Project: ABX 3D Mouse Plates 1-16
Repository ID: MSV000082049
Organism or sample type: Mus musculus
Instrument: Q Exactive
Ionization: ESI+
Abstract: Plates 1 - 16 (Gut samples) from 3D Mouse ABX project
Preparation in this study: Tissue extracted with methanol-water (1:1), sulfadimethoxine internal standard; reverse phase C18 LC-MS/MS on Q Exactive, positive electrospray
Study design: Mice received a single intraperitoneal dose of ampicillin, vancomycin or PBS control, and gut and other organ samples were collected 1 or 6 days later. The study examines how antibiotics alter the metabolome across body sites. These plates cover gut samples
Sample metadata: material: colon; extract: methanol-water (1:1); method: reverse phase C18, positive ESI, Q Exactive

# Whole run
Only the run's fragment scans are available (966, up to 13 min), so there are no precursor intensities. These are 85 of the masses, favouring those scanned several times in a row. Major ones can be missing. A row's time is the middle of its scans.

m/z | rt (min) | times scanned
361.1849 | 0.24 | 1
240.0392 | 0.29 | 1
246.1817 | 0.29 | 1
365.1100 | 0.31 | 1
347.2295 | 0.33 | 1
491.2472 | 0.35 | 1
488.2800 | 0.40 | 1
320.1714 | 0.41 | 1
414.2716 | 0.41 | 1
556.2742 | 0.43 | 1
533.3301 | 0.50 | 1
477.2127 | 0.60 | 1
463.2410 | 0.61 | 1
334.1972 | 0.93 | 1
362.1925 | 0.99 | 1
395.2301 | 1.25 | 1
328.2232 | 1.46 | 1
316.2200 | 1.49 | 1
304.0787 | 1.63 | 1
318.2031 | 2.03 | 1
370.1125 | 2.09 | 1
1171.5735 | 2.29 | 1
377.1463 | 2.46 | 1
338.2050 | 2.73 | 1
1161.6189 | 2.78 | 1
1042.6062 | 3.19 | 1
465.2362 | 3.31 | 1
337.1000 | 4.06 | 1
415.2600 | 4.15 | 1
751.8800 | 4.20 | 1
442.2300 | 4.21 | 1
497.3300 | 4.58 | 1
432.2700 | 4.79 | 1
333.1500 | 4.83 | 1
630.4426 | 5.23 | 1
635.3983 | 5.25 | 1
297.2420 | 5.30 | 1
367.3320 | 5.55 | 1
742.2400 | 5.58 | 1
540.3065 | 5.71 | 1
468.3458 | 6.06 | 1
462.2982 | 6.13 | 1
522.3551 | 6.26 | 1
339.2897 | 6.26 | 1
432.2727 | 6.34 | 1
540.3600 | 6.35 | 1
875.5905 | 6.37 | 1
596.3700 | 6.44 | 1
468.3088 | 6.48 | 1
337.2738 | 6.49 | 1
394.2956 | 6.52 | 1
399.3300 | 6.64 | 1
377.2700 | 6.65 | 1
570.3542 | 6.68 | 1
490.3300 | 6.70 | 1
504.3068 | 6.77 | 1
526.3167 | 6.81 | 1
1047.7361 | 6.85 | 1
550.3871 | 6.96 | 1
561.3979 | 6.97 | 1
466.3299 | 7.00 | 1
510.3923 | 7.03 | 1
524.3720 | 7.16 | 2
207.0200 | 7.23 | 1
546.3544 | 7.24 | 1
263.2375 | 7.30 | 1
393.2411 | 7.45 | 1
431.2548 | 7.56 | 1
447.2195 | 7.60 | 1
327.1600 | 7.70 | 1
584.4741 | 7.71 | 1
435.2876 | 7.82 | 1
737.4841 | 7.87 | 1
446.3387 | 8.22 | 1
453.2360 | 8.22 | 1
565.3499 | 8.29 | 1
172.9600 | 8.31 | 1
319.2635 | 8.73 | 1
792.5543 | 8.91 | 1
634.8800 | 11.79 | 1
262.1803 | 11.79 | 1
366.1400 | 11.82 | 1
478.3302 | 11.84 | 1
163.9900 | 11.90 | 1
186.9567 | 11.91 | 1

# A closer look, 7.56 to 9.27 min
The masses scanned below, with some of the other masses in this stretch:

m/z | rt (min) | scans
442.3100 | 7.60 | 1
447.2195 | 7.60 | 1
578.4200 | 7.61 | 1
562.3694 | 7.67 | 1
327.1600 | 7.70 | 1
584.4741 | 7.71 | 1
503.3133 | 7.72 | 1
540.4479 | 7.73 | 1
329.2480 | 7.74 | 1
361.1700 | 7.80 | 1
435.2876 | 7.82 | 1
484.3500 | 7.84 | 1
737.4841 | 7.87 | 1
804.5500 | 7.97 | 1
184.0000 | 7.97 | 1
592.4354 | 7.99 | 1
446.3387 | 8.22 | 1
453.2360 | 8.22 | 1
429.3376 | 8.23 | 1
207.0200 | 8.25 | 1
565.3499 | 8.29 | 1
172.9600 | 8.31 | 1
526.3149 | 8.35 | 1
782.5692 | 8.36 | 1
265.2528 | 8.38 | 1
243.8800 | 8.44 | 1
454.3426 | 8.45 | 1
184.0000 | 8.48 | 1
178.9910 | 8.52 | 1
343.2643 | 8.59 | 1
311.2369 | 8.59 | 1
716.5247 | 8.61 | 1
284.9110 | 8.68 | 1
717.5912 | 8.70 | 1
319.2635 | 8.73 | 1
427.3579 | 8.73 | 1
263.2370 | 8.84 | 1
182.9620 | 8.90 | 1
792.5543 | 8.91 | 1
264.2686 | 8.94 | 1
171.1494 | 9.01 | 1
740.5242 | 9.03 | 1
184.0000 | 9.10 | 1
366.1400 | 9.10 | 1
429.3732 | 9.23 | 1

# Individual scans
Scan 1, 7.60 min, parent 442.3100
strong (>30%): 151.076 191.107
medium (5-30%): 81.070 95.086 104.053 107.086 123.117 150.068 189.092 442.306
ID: Tentative composition C23H44N3O3S+. Another ion of the same compound would help confirm this. (p = 0.66).
Peak assignments: 442.306 precursor; 191.107 C12H15O2+; 189.092 C12H13O2+; 151.076 C9H11O2+; 123.117 C9H15+; 107.086 C8H11+; 104.053 C4H10NS+; 95.086 C7H11+; 81.070 C6H9+

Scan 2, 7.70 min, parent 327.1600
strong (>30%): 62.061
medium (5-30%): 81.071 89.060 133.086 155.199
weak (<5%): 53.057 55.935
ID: Low-mass fragments fit 133.086 C6H13O3+, 89.060 C4H9O2+, 81.071 C6H9+, 62.061 C2H8NO+. Often a marker: 89.060 (polyethylene glycol unit); isomers are possible. No confident formula. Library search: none.

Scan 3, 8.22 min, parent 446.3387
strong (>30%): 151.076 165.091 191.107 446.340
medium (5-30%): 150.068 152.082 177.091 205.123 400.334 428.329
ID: Formula C26H43N3O3 ([M+H]+), rings plus double bonds: 7. No structure assigned.
Peak assignments: 446.340 precursor; 428.329 C26H42N3O2+ loss of H2O; 400.334 C25H42N3O+ loss of CH2O2; 205.123 C13H17O2+; 191.107 C12H15O2+; 177.091 C11H13O2+; 165.091 C10H13O2+; 151.076 C9H11O2+; 150.068 C9H10O2+•

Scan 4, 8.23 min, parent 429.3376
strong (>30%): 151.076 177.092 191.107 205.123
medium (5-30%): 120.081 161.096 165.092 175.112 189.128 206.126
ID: The ion is C28H45O3+. (p = 1.00).
Structure candidates, most likely first: 13'-Carboxy-gamma-tocopherol, Cc1c(O)cc2c(c1C)OC(C)(CCCC(C)CCCC(C)CCCC(C)C(=O)O)CC2 as [M+H-H2O]+ 28%; CC(C)=CCCC(C)=CCCC(C)=CCCC(C)(O)CCc1cc(O)c(C)c(C)c1O as [M+H]+ 3%; something else 69%
Peak assignments: 205.123 C13H17O2+; 191.107 C12H15O2+; 189.128 C13H17O+; 177.092 C11H13O2+; 175.112 C12H15O+; 165.092 C10H13O2+; 161.096 C11H13O+; 151.076 C9H11O2+

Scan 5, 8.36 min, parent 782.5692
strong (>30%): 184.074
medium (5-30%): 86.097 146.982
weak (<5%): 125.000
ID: The ion is C42H82NNaO8P+. (p = 0.95).
Peak assignments: 146.982 C2H5NaO4P+; 86.097 C5H12N+

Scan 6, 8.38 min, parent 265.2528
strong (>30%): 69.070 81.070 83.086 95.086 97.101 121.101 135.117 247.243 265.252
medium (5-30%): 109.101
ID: Lipid FA 18:1 (C18H34O2, [M+H-H2O]+), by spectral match.
Peak assignments: 265.252 precursor; 247.243 C18H31+ loss of H2O; 135.117 C10H15+; 121.101 C9H13+; 109.101 C8H13+; 97.101 C7H13+; 95.086 C7H11+; 83.086 C6H11+; 81.070 C6H9+; 69.070 C5H9+

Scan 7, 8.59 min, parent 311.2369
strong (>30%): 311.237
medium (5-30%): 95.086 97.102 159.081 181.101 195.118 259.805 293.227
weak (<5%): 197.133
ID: The ion is C22H31O+. (p = 0.96).
Peak assignments: 311.237 precursor; 293.227 C22H29+ loss of H2O; 197.133 C15H17+; 195.118 C15H15+; 181.101 C14H13+; 159.081 C11H11O+; 97.102 C7H13+; 95.086 C7H11+

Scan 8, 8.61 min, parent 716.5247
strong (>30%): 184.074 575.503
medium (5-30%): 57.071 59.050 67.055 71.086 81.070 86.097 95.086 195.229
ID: The ion is C39H75NO8P+. (p = 1.00).
Peak assignments: 575.503 C37H67O4+; 184.074 C5H15NO4P+; 95.086 C7H11+; 86.097 C5H12N+; 81.070 C6H9+; 71.086 C5H11+; 67.055 C5H7+; 59.050 C3H7O+; 57.071 C4H9+

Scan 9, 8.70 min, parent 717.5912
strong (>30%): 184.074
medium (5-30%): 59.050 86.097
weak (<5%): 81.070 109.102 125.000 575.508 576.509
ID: sphingomyelin; SM 35:1;O2; C40H81N2O6P; [M+H]+.
Peak assignments: 184.074 C5H15NO4P+; 86.097 C5H12N+; 59.050 C3H7O+

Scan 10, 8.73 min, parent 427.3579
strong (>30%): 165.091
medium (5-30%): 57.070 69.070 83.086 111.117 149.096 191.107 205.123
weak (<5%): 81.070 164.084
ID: The ion is C29H47O2+. (p = 0.99). Class: Prenol lipids.
Peak assignments: 205.123 C13H17O2+; 191.107 C12H15O2+; 165.091 C10H13O2+; 149.096 C10H13O+; 111.117 C8H15+; 83.086 C6H11+; 69.070 C5H9+; 57.070 C4H9+

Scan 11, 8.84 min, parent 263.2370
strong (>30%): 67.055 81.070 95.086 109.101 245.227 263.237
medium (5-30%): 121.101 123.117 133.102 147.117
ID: The ion is C18H31O+. (p = 1.00).
Peak assignments: 263.237 precursor; 245.227 C18H29+ loss of H2O; 147.117 C11H15+; 133.102 C10H13+; 123.117 C9H15+; 121.101 C9H13+; 109.101 C8H13+; 95.086 C7H11+; 81.070 C6H9+; 67.055 C5H7+

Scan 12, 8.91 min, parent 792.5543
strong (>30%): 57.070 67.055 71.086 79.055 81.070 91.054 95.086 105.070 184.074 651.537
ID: The ion is C45H79NO8P+. (p = 1.00). Class: Glycerophospholipids.
Peak assignments: 651.537 C43H71O4+; 184.074 C5H15NO4P+; 105.070 C8H9+; 95.086 C7H11+; 91.054 C7H7+; 81.070 C6H9+; 79.055 C6H7+; 71.086 C5H11+; 67.055 C5H7+; 57.070 C4H9+

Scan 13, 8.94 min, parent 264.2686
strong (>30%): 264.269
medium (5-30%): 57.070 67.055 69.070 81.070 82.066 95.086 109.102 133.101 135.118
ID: The ion is C18H34N+. (p = 0.99).
Peak assignments: 264.269 precursor; 135.118 C10H15+; 133.101 C10H13+; 109.102 C8H13+; 95.086 C7H11+; 82.066 C5H8N+; 81.070 C6H9+; 69.070 C5H9+; 67.055 C5H7+; 57.070 C4H9+

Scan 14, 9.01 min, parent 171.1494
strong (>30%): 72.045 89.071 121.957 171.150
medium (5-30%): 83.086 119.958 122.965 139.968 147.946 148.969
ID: C9H19N2O+; most likely C9H18N2O as [M+H]+. No structure assigned. (p = 0.99).
Structure candidates for C9H18N2O [M+H]+, most likely first: 3-Cyclohexyl-1,1-dimethylurea, CN(C)C(=O)NC1CCCCC1 49%; something else 51%
Peak assignments: 171.150 precursor; 89.071 C3H9N2O+ loss of C6H10; 83.086 C6H11+ loss of C3H8N2O; 72.045 C3H6NO+ loss of C6H13N

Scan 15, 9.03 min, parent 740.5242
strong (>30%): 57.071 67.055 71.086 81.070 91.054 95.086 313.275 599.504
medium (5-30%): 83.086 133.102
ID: phosphatidylethanolamine; PE 36:4; C41H74NO8P; [M+H]+. Sum composition; the individual chains are not resolved.
Peak assignments: 599.504 C39H67O4+; 313.275 C19H37O3+; 133.102 C10H13+; 95.086 C7H11+; 91.054 C7H7+; 83.086 C6H11+; 81.070 C6H9+; 71.086 C5H11+; 67.055 C5H7+; 57.071 C4H9+

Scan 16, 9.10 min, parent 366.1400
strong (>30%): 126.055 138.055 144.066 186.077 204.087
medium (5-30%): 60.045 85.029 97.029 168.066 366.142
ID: The ion is C14H24NO10+. (p = 1.00). Class: Organooxygen compounds.
Peak assignments: 366.142 precursor; 204.087 C8H14NO5+; 186.077 C8H12NO4+; 168.066 C8H10NO3+; 144.066 C6H10NO3+; 138.055 C7H8NO2+; 126.055 C6H8NO2+; 97.029 C5H5O2+; 85.029 C4H5O2+; 60.045 C2H6NO+

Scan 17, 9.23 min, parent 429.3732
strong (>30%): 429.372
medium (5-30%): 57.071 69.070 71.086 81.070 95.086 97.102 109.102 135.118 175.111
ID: C29H49O2+; most likely C29H48O2 as [M+H]+. No structure assigned. (p = 0.91). Class: Steroids and steroid derivatives.
Structure candidates for C29H48O2 [M+H]+, most likely first: CCC(CCC(C)C1CCC2C3C(=O)C=C4CC(O)CCC4(C)C3CCC12C)C(C)C 28%; 6alpha-hydroxystigmast-4-en-3-one, CCC(CCC(C)C1CCC2C3CC(O)C4=CC(=O)CCC4(C)C3CCC12C)C(C)C 15%; CCC(CCC(C)C1CCC2C3CCC4=CC(=O)C(O)CC4(C)C3CCC12C)C(C)C 4%; CCC(CCC(C)C1CCC2C3C(=O)C(=O)C4CCCCC4(C)C3CCC12C)C(C)C 3%; something else 50%
Peak assignments: 429.372 precursor; 175.111 C12H15O+; 135.118 C10H15+; 109.102 C8H13+; 97.102 C7H13+; 95.086 C7H11+; 81.070 C6H9+; 71.086 C5H11+; 69.070 C5H9+; 57.071 C4H9+

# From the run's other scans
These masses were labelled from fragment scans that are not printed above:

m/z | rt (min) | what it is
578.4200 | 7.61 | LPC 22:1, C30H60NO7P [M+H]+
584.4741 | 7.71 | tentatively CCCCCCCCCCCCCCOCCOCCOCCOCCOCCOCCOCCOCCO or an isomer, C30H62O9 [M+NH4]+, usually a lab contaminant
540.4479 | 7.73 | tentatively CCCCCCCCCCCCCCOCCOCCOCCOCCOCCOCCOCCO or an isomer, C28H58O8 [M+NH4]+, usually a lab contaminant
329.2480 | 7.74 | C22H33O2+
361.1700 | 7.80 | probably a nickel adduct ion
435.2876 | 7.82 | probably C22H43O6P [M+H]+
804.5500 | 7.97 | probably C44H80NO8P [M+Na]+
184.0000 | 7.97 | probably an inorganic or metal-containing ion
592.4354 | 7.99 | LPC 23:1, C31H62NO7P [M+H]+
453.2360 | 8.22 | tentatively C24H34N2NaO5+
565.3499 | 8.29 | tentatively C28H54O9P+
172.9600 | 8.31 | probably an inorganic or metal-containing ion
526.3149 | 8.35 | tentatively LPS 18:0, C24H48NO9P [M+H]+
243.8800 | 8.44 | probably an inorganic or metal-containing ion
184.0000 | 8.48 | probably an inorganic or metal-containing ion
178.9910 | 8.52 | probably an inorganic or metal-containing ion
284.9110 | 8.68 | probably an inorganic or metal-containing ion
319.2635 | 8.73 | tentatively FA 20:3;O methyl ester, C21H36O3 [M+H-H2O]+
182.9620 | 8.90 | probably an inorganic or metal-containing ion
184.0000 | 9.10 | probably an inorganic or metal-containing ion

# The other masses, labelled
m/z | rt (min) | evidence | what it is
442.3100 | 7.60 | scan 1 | tentatively C23H44N3O3S+
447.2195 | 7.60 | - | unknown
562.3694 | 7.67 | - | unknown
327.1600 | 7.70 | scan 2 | unknown
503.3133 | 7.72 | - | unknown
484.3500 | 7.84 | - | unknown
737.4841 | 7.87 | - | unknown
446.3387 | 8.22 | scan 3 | probably C26H43N3O3 [M+H]+
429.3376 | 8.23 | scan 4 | C28H45O3+
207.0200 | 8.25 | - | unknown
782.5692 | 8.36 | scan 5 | C42H82NNaO8P+
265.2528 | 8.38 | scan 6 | putatively FA 18:1, C18H34O2 [M+H-H2O]+
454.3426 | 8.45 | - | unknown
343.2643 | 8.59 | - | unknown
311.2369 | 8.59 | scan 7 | C22H31O+
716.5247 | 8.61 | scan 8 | C39H75NO8P+
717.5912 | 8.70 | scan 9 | SM 35:1;O2, C40H81N2O6P [M+H]+
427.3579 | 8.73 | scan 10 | C29H47O2+
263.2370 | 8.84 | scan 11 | C18H31O+
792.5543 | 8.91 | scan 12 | C45H79NO8P+
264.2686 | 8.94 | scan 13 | C18H34N+
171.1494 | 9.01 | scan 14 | probably C9H18N2O [M+H]+
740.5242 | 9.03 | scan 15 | PE 36:4, C41H74NO8P [M+H]+
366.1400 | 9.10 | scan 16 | C14H24NO10+
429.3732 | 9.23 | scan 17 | probably C29H48O2 [M+H]+